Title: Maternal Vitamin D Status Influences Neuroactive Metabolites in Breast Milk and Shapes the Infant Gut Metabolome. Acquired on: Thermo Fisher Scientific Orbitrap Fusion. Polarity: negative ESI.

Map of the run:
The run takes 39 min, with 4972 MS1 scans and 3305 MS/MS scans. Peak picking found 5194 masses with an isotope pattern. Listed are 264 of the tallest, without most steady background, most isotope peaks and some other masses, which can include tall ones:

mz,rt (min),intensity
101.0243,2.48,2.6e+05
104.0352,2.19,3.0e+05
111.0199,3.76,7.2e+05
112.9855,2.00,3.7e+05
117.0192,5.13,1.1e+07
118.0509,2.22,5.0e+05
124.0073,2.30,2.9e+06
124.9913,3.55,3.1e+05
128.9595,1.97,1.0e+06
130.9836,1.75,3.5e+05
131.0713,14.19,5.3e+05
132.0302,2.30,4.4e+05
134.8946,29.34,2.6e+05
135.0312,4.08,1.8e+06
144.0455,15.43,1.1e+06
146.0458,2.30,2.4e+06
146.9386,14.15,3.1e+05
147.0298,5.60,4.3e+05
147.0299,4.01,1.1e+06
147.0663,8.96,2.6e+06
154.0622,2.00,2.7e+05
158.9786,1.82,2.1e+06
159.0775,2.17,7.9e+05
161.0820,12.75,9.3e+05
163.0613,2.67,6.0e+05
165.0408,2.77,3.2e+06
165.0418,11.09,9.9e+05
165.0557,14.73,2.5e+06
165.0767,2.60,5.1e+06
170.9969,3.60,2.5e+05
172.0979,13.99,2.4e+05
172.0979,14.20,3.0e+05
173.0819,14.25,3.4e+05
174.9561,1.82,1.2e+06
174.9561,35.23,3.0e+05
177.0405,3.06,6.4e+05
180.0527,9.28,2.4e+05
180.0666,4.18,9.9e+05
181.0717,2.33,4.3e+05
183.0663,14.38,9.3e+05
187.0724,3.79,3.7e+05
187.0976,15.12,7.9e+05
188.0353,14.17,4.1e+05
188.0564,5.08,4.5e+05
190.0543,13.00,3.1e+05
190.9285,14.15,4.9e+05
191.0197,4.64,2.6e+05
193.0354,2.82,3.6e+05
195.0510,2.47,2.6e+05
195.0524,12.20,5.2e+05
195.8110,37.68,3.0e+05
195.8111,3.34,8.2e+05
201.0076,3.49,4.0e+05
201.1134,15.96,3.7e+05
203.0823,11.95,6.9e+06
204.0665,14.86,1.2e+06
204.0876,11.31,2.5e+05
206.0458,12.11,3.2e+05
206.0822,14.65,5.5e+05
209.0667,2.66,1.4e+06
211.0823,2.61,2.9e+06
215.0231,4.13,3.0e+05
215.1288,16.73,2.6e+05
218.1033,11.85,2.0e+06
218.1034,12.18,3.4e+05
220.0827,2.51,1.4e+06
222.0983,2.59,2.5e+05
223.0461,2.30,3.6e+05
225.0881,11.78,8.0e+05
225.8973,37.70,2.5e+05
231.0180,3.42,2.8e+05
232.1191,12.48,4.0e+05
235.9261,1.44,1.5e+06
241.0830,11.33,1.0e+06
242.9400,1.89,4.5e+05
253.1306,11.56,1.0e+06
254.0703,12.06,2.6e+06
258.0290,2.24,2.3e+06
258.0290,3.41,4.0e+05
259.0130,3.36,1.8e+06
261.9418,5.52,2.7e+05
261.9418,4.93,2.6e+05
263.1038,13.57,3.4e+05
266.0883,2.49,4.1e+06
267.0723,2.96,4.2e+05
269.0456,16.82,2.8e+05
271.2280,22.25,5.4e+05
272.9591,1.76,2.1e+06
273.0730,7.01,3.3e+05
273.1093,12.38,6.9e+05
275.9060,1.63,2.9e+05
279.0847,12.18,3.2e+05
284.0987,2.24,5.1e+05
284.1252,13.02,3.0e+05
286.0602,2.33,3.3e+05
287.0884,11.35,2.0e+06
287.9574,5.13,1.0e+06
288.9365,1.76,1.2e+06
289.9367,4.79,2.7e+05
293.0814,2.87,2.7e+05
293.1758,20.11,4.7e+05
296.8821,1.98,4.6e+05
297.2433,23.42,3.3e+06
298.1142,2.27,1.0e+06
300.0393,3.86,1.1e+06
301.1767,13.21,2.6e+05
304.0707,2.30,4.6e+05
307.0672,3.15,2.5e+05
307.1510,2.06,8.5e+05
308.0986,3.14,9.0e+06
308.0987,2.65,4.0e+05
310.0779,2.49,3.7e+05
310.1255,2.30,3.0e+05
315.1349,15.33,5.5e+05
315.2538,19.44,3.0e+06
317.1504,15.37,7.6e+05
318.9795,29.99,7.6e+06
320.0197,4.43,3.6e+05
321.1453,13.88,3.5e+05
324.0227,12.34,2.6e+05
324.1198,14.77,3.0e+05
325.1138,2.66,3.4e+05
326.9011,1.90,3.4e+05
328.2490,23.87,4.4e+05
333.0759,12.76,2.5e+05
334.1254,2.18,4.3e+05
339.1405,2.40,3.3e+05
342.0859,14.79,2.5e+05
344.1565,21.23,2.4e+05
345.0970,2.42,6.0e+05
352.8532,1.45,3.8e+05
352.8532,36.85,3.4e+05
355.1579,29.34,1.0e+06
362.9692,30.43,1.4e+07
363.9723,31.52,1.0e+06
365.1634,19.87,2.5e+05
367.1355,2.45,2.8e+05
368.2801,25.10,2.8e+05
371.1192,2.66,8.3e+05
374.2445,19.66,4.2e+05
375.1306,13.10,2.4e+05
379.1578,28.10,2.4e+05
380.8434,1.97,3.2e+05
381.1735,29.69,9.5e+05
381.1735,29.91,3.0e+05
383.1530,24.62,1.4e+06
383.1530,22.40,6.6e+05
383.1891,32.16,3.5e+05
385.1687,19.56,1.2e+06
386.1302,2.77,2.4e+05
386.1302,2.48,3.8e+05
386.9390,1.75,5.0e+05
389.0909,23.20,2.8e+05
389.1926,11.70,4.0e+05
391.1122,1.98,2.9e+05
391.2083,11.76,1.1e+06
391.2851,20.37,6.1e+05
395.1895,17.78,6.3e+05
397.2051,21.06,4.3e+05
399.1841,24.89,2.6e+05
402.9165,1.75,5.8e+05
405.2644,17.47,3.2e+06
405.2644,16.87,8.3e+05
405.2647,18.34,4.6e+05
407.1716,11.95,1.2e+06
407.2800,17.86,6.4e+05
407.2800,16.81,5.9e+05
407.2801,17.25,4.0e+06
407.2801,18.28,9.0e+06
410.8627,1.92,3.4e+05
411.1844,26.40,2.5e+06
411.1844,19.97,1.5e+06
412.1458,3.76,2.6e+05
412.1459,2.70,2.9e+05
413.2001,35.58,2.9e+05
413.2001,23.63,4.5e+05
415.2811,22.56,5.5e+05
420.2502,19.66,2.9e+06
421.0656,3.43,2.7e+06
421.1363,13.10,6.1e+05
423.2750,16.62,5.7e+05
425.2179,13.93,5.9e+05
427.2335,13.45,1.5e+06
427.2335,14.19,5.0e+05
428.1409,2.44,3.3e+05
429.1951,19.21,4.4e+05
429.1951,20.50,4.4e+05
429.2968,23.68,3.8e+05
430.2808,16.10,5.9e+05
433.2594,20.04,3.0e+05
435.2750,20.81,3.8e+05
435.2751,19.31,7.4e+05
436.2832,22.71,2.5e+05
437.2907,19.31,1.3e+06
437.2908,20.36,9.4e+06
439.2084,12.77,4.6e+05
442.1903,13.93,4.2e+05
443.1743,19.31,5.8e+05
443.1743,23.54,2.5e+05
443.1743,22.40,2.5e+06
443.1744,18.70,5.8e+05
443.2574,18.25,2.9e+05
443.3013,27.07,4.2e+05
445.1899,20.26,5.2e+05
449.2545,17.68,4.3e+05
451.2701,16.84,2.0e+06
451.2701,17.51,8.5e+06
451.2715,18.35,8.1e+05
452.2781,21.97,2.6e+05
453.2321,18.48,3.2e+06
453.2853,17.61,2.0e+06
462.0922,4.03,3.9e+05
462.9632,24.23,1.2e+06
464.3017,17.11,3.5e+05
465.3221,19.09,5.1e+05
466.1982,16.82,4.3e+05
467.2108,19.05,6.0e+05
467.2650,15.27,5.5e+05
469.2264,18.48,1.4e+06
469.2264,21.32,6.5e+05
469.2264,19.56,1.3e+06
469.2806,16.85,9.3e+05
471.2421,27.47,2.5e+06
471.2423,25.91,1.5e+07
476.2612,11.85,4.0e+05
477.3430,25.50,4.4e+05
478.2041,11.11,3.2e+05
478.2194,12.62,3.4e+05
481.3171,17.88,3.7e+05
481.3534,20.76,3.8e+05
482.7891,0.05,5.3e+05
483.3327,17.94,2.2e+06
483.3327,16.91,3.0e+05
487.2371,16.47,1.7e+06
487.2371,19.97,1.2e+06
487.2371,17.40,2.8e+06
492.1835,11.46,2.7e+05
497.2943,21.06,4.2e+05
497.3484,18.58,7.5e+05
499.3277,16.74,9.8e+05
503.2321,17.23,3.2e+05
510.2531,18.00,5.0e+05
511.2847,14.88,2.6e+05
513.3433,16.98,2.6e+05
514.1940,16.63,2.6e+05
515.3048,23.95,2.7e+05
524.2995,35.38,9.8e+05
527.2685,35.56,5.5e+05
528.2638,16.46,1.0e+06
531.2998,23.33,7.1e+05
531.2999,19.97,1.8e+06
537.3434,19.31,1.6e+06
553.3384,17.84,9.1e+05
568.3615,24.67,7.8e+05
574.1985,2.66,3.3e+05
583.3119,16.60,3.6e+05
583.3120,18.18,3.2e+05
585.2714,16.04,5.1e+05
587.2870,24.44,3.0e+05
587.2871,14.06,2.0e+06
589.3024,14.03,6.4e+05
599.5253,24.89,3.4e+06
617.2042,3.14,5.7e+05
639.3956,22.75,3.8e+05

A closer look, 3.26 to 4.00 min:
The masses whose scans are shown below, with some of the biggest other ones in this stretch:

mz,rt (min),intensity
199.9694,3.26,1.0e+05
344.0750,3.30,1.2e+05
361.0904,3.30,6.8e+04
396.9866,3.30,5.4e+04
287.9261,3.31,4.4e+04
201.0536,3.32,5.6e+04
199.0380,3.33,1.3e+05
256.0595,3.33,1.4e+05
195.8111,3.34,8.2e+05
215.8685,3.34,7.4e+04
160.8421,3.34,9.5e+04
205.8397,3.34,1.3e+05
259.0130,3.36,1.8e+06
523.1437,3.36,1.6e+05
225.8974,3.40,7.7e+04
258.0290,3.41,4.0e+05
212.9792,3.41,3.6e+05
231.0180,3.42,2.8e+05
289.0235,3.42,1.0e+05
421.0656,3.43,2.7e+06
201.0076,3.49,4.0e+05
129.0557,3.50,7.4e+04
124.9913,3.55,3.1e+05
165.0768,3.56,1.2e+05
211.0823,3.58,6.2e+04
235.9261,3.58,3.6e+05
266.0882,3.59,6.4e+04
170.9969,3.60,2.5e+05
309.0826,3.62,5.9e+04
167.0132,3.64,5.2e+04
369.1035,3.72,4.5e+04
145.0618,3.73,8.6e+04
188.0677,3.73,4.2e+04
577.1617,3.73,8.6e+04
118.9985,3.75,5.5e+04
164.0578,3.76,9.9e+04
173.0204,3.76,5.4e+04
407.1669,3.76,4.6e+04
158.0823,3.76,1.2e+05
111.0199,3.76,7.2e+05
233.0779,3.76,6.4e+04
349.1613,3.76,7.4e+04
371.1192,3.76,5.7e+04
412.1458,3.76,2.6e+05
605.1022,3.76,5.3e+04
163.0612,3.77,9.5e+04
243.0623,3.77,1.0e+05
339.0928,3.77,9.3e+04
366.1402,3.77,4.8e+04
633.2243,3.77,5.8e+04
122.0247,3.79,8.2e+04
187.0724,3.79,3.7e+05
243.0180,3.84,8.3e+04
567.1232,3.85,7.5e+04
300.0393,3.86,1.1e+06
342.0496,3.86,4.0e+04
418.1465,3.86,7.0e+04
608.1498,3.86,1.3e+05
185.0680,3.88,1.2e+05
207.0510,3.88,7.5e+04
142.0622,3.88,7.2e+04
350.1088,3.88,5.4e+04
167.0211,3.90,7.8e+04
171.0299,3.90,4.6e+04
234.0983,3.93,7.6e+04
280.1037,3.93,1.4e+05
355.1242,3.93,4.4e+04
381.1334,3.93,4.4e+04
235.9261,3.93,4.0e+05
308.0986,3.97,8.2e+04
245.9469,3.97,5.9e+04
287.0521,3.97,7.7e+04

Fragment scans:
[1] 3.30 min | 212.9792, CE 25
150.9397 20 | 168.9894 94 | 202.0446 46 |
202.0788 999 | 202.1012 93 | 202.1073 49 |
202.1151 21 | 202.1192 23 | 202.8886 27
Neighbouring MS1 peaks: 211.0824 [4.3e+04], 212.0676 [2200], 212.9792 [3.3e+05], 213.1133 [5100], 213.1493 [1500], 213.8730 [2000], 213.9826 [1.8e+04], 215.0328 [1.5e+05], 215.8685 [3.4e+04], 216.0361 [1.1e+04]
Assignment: Composition C4F7O2-; not identified further. Much of the strong signal is not assigned to this ion.

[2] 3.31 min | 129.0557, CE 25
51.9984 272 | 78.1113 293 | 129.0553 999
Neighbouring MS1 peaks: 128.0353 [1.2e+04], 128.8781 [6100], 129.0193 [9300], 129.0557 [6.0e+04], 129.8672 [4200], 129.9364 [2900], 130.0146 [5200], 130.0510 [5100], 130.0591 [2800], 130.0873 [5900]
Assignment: Composition C6H9O3-; not identified further. A better scan would help confirm this.

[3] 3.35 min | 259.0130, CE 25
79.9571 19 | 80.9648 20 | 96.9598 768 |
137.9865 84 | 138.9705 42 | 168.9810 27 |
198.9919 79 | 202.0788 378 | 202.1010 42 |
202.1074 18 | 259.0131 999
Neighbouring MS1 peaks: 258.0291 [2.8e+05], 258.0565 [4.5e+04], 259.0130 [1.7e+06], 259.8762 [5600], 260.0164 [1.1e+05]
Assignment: Composition C6H11O9S-; not identified further. Confidence 1.00.
Peak assignments:
  259.0131 C6H11O9S- precursor
  198.9919 C4H7O7S- loss of C2H4O2
  138.9705 C2H3O5S-
  96.9598 HO4S-

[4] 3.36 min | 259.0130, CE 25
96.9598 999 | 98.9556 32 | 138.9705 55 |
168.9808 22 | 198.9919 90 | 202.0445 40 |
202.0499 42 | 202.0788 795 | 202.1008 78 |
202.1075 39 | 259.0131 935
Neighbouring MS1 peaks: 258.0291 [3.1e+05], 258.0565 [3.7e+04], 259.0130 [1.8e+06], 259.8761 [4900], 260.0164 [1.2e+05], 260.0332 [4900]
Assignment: Likely formula C6H12O9S ([M-H]-, ion C6H11O9S-). Confidence 0.99.
Peak assignments:
  259.0131 C6H11O9S- precursor
  198.9919 C4H7O7S- loss of C2H4O2
  138.9705 C2H3O5S-
  96.9598 HO4S-
Candidates for C6H12O9S [M-H]-, with the chance of each:
  galactose 6-sulfate, O=S(=O)(O)OCC1OC(O)C(O)C(O)C1O: 0.18
  glucose 6-sulfate, O=CC(O)C(O)C(O)C(O)COS(=O)(=O)O: 0.07
  something else: 0.75

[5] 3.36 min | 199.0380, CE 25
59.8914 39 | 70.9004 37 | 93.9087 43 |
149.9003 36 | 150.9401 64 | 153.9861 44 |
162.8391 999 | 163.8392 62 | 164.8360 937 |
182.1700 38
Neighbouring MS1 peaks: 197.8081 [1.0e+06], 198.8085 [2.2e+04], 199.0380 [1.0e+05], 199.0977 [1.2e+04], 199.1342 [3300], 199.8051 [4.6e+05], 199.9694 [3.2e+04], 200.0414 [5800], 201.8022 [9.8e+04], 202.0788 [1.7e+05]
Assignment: Reads as inorganic or metal-containing ion. Confidence 0.80. The spectrum may be mixed.

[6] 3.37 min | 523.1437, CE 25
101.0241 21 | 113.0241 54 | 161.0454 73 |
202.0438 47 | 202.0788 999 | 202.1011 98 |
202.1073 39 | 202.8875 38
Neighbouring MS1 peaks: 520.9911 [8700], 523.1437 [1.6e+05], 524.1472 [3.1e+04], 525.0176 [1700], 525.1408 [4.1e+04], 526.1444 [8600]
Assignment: Unassigned.

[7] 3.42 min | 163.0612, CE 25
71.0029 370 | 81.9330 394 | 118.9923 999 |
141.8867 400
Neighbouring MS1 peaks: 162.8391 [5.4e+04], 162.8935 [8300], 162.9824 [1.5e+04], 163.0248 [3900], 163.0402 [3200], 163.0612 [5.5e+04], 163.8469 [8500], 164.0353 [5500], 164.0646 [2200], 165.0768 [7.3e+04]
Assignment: Ion formula probably C6H11O5-. The spectrum may be mixed.

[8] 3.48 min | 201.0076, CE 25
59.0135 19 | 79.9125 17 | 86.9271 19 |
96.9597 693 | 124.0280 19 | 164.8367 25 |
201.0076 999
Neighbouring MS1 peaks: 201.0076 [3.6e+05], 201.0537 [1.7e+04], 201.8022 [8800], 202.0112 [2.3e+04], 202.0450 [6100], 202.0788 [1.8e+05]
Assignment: Ion formula probably C4H9O7S-. Confidence 0.74. Class: Organic sulfuric acids and derivatives.
Peak assignments:
  201.0076 C4H9O7S- precursor
  96.9597 HO4S-

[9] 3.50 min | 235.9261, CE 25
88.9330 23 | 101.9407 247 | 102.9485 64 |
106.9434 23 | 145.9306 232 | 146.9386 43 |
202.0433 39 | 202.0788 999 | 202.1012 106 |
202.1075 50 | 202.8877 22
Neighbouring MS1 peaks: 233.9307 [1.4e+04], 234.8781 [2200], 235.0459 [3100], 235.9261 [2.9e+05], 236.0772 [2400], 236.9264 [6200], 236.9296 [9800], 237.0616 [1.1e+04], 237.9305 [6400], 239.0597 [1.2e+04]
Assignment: Reads as inorganic or metal-containing ion. Confidence 0.80.

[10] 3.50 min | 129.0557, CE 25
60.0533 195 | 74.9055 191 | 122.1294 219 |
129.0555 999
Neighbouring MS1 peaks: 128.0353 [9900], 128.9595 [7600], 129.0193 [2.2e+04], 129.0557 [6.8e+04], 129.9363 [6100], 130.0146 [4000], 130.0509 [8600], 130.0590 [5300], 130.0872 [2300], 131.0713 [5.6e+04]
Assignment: Composition C6H9O3-; not identified further.

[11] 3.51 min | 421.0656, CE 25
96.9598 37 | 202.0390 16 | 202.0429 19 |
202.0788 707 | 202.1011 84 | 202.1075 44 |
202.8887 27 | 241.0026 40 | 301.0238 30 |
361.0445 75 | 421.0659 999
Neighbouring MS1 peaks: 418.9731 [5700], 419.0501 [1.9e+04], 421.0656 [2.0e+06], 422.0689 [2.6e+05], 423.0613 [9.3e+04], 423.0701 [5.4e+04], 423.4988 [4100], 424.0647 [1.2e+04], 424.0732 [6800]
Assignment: Ion formula probably C12H21O14S-.

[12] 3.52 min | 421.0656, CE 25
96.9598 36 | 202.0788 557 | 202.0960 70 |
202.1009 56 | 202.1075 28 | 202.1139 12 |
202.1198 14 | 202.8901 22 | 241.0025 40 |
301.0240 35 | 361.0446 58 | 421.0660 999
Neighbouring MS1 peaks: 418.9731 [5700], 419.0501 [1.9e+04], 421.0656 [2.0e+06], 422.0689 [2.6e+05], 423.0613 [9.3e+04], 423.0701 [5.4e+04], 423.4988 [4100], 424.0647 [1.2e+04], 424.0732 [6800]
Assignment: Ion formula probably C12H21O14S-.

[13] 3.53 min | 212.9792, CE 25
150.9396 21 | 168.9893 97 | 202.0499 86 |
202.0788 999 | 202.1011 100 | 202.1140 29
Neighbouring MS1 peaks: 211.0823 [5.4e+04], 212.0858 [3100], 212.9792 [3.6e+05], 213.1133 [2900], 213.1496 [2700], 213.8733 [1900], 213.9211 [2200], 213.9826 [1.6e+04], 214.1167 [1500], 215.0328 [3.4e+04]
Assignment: Composition C4F7O2-; not identified further. Much of the strong signal is not assigned to this ion.

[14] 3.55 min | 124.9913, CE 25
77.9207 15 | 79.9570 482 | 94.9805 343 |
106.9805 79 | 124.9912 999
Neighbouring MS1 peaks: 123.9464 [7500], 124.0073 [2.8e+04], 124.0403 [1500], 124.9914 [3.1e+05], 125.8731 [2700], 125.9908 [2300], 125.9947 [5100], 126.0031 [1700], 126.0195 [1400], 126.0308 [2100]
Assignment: Likely Isethionic acid, O=S(=O)(O)CCO (C2H6O4S, [M-H]-). Confidence 0.88. Class: Organic sulfonic acids and derivatives.
Peak assignments:
  124.9912 C2H5O4S- precursor
  106.9805 C2H3O3S- loss of H2O
  94.9805 CH3O3S- loss of CH2O
Candidates for C2H6O4S [M-H]-, with the chance of each:
  Isethionic acid, O=S(=O)(O)CCO: 0.88
  something else: 0.12

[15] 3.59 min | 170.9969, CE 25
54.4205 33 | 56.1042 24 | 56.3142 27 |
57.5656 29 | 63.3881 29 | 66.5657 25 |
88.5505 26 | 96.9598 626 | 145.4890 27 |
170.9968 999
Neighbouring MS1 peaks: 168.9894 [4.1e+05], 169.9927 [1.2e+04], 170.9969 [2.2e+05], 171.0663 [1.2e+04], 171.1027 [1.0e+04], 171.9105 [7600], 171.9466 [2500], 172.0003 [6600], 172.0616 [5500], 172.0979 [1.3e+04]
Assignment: Appears at about the same time as scan 14, and together they fit one molecule, C2H6O4S, as [M-H]- there and [M+HCOO]- here. So this ion is probably C3H7O6S-.
Peak assignments:
  170.9968 C3H7O6S- precursor
  96.9598 HO4S- loss of C3H6O2

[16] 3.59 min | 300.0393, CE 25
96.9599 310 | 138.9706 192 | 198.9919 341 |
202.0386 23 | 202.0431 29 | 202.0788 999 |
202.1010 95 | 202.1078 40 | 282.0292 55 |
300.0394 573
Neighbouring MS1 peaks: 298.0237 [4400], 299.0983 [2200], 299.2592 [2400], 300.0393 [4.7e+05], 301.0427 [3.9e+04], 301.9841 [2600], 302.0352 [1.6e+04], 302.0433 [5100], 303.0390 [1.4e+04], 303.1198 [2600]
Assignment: Likely formula C8H15NO9S ([M-H]-, ion C8H14NO9S-).

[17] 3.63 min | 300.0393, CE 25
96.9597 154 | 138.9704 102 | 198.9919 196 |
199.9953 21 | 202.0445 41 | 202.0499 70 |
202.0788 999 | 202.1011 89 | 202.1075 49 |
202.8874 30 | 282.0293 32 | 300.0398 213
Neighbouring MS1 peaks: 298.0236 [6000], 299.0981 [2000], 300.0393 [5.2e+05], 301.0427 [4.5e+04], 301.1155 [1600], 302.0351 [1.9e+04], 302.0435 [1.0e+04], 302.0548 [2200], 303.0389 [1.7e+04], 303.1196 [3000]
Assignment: Likely formula C8H15NO9S ([M-H]-, ion C8H14NO9S-). Much of the strong signal is not assigned to this ion.

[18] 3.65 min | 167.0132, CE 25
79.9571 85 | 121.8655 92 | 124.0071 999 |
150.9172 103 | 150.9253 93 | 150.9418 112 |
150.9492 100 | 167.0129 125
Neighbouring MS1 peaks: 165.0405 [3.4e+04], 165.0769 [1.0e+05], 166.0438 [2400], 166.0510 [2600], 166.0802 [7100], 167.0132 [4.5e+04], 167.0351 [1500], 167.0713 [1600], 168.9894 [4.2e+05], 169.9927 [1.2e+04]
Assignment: Neutral losses: HNCO to 124.0071. Tentative formulas, best first: C3H7N2O4S- 0.23.

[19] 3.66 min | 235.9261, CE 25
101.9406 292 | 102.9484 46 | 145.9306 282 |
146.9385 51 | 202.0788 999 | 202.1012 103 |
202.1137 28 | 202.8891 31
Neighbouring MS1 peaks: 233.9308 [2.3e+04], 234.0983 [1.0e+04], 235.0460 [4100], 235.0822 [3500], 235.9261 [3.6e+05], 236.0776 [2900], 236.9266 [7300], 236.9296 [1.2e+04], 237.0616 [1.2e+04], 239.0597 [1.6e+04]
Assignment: Reads as inorganic or metal-containing ion. Confidence 0.80.

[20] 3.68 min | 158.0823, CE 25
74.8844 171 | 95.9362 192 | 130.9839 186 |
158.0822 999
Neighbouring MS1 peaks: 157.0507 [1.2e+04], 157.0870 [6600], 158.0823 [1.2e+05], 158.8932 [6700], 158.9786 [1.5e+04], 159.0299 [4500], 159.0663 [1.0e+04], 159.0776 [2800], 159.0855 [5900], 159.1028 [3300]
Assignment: Ion formula probably C7H12NO3-.

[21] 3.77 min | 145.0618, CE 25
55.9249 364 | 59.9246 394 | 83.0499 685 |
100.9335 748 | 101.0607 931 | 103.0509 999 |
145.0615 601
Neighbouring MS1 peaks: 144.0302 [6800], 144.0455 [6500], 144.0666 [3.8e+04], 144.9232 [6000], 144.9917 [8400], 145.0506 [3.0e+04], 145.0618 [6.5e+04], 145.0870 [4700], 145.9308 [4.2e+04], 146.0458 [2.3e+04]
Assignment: Ion formula probably C5H9N2O3-.

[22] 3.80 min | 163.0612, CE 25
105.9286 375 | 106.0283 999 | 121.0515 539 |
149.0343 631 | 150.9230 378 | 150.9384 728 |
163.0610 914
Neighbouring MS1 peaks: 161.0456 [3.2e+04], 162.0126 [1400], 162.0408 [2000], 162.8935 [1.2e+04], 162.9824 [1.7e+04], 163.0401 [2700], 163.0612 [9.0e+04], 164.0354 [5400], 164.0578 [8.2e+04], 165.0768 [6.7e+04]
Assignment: Ion formula probably C6H11O5-.

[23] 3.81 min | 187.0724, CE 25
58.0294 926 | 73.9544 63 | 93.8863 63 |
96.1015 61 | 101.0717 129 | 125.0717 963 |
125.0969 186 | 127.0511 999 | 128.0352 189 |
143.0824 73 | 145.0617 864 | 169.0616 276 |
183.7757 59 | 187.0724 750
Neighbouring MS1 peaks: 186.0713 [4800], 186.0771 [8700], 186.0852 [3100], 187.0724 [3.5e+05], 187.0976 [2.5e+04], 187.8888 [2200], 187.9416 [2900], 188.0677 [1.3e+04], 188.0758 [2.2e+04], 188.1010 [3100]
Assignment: [M-H]- of Aceglutamide (C7H12N2O4); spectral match. CC(=O)NC(CCC(N)=O)C(=O)O. (Organic acids and derivatives > Carboxylic acids and derivatives).
Peak assignments:
  187.0724 C7H11N2O4- precursor
  169.0616 C7H9N2O3- loss of H2O
  145.0617 C5H9N2O3- loss of C2H2O
  143.0824 C6H11N2O2- loss of CO2
  128.0352 C5H6NO3- loss of C2H5NO
  127.0511 C5H7N2O2- loss of C2H4O2
  125.0717 C6H9N2O- loss of CH2O3
  101.0717 C4H9N2O- loss of C3H2O3
  58.0294 C2H4NO-

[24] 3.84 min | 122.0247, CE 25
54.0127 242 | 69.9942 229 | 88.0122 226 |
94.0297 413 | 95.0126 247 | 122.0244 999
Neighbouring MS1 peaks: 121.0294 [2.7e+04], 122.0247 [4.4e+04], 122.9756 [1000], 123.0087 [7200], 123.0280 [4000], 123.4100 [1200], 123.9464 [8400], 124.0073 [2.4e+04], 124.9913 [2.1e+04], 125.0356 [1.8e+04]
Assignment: Likely formula C6H5NO2 ([M-H]-, ion C6H4NO2-). Confidence 0.88.
Peak assignments:
  122.0244 C6H4NO2- precursor
  95.0126 C5H3O2- loss of HCN
  94.0297 C5H4NO- loss of CO
  69.9942 C2NO2- loss of C4H4

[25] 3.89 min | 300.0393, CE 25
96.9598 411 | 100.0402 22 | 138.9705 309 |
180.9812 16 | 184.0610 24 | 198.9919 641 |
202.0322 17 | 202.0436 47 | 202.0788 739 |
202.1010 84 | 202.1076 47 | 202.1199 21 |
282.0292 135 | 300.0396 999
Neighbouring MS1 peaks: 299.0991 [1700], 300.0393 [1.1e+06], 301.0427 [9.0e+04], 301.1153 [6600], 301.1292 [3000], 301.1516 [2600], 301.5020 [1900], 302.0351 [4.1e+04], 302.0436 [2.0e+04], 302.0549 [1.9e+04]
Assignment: Likely formula C8H15NO9S ([M-H]-, ion C8H14NO9S-). Confidence 0.99. Class: Organooxygen compounds.
Peak assignments:
  300.0396 C8H14NO9S- precursor
  198.9919 C4H7O7S-
  138.9705 C2H3O5S-
  96.9598 HO4S-
Candidates for C8H15NO9S [M-H]-, with the chance of each:
  N-Acetylglucosamine 6-sulfate, CC(=O)NC1C(O)OC(COS(=O)(=O)O)C(O)C1O: 0.41
  CC(=O)NC1C(O)OC(CO)C(OS(=O)(=O)O)C1O: 0.25
  N-Acetylgalactosamine 6-sulfate, CC(=O)NC(C=O)C(O)C(O)C(O)COS(=O)(=O)O: 0.07
  N-acetyl-d-galactosamine 4-sulfate, CC(=O)NC(C=O)C(O)C(OS(=O)(=O)O)C(O)CO: 0.06
  CC(=O)C(=O)C(N)C(O)C(O)C(O)COS(=O)(=O)O: 0.05
  something else: 0.16

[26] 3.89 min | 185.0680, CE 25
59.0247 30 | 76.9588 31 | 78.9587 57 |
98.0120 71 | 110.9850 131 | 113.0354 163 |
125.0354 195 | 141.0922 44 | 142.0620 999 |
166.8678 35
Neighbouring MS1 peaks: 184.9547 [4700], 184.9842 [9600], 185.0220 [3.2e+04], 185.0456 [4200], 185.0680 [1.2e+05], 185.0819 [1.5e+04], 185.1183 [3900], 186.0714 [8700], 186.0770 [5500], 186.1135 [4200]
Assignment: Neutral losses: HNCO to 142.0620. Tentative formulas, best first: C6H9N4O3- 0.80. The first would be C6H10N4O3 as [M-H]-. Under C6H9N4O3-: assigned product ions: 142.0620 C5H8N3O2-, 125.0354 C5H5N2O2-, 113.0354 C4H5N2O2-.

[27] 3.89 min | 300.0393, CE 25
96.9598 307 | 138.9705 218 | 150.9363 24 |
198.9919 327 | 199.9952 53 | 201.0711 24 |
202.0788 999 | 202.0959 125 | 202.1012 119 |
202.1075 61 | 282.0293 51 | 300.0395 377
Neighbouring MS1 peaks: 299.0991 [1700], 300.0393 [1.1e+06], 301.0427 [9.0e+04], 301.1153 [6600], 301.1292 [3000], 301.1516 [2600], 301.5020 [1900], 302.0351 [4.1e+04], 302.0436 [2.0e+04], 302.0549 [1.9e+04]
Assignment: Likely formula C8H15NO9S ([M-H]-, ion C8H14NO9S-). Much of the strong signal is not assigned to this ion.

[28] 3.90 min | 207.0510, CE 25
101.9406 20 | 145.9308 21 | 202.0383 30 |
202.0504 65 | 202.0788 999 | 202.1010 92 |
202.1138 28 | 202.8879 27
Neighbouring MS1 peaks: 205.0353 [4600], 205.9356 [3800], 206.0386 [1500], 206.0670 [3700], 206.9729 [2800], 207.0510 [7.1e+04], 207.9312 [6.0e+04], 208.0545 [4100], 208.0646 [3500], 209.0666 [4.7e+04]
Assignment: Ion formula probably C7H11O7-. This ion alone may not settle the call. Much of the strong signal is not assigned to this ion.

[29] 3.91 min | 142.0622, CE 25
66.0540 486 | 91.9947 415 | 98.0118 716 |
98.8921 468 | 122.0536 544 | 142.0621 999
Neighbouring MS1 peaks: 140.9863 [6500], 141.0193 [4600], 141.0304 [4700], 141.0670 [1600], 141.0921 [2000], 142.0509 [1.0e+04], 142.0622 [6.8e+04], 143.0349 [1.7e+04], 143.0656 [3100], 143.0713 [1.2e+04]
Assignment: Likely formula C5H9N3O2 ([M-H]-, ion C5H8N3O2-). Much of the strong signal is not assigned to this ion.

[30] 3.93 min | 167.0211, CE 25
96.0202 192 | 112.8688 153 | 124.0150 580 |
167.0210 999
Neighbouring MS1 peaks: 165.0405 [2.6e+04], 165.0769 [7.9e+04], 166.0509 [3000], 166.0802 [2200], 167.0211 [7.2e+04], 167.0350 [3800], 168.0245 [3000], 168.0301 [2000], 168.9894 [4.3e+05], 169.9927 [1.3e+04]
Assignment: Tentatively Uric acid, O=c1[nH]c(=O)c2[nH]c(O)nc2[nH]1 or a related isomer (C5H4N4O3, [M-H]-). Confidence 0.52.
Peak assignments:
  167.0210 C5H3N4O3- precursor
  124.0150 C4H2N3O2- loss of HNCO
  96.0202 C3H2N3O- loss of C2HNO2
Candidates for C5H4N4O3 [M-H]-, with the chance of each:
  Uric acid, O=c1[nH]c(=O)c2[nH]c(O)nc2[nH]1: 0.48
  3-hydroxy-7H-purine-2,6-dione, O=c1[nH]c(=O)n(O)c2nc[nH]c12: 0.05
  something else: 0.47

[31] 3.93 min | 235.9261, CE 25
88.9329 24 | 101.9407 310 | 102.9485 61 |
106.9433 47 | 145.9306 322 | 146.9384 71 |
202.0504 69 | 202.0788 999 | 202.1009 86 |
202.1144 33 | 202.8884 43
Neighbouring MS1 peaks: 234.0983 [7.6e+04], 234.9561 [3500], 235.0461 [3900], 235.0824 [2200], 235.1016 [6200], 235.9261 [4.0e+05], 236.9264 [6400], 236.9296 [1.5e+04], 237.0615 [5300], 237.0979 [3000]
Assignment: Reads as inorganic or metal-containing ion. Confidence 0.80.

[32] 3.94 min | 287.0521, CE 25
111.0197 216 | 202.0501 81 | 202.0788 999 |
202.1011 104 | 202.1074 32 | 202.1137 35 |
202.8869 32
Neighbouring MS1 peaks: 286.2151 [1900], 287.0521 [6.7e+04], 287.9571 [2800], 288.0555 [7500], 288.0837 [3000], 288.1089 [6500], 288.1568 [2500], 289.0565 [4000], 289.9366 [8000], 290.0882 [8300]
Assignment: Neutral losses: C6H8O6 to 111.0197.

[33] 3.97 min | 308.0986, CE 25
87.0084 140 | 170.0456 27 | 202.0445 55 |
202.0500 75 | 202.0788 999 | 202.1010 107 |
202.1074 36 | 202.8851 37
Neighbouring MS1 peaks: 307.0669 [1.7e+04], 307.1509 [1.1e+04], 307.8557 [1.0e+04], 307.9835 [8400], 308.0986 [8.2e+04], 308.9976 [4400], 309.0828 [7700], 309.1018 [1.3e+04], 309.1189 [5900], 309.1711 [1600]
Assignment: Composition C11H18NO9-; not identified further. Much of the strong signal is not assigned to this ion.

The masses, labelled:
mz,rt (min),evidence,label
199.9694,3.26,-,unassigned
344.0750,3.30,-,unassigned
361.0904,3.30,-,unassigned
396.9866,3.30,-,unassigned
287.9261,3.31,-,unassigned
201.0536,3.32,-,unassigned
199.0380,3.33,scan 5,probably an inorganic or metal-containing ion
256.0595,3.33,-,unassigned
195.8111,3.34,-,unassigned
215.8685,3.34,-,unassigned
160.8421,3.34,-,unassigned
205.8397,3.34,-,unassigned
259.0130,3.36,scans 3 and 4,probably C6H12O9S [M-H]-
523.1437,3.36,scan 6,unassigned
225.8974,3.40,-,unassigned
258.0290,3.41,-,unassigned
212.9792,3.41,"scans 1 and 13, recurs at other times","probably C4F7O2- (the spectrum may be mixed) (perhaps background, or a peak's tail)"
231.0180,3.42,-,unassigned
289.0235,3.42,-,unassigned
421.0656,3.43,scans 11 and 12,tentatively C12H21O14S-
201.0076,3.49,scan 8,tentatively C4H9O7S-
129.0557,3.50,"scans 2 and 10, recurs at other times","probably C6H9O3- (perhaps background, or a peak's tail)"
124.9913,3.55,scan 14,"likely Isethionic acid, C2H6O4S [M-H]-"
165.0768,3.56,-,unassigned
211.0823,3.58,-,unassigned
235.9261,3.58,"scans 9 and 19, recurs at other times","probably an inorganic or metal-containing ion (perhaps background, or a peak's tail)"
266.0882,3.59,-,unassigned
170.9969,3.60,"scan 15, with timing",probably [M+HCOO]- of the molecule that gives 124.9913 (likely Isethionic acid)
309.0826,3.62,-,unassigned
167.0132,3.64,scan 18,unassigned
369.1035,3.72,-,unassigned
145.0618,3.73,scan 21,tentatively C5H9N2O3-
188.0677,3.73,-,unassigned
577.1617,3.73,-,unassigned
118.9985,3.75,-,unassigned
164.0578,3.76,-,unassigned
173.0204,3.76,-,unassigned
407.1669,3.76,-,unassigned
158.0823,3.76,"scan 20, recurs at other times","tentatively C7H12NO3- (perhaps background, or a peak's tail)"
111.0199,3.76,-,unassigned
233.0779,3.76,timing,probably [M+HCOO]- of the molecule that gives 187.0724 (putatively Aceglutamide)
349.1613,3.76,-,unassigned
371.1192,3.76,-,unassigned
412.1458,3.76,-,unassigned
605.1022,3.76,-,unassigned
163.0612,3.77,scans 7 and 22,tentatively C6H11O5- (the spectrum may be mixed)
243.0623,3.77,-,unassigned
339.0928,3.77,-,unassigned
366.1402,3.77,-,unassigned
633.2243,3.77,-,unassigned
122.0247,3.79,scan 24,probably C6H5NO2 [M-H]-
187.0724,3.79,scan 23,"putatively Aceglutamide, C7H12N2O4 [M-H]-"
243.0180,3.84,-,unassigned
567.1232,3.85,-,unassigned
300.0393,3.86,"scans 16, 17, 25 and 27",probably C8H15NO9S [M-H]-
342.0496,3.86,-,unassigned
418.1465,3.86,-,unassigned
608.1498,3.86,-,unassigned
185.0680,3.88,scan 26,unassigned
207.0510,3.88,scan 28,tentatively C7H11O7- (the spectrum may be mixed)
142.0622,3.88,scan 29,probably C5H9N3O2 [M-H]- (the spectrum may be mixed)
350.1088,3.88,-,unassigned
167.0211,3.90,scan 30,"tentatively Uric acid or an isomer, C5H4N4O3 [M-H]-"
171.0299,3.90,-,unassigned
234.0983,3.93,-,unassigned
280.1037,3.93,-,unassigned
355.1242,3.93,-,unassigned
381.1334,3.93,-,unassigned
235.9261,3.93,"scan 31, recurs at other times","probably an inorganic or metal-containing ion (perhaps background, or a peak's tail)"
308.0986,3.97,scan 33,probably C11H18NO9- (the spectrum may be mixed)
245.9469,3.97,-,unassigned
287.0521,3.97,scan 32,unassigned

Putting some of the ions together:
- At 3.55 min, 2 masses probably come from one molecule, likely Isethionic acid (C2H6O4S): 124.9913 [M-H]- and 170.9969 [M+HCOO]-.
- At 3.79 min, 2 masses probably come from one molecule, putatively Aceglutamide (C7H12N2O4): 187.0724 [M-H]- and 233.0779 [M+HCOO]-.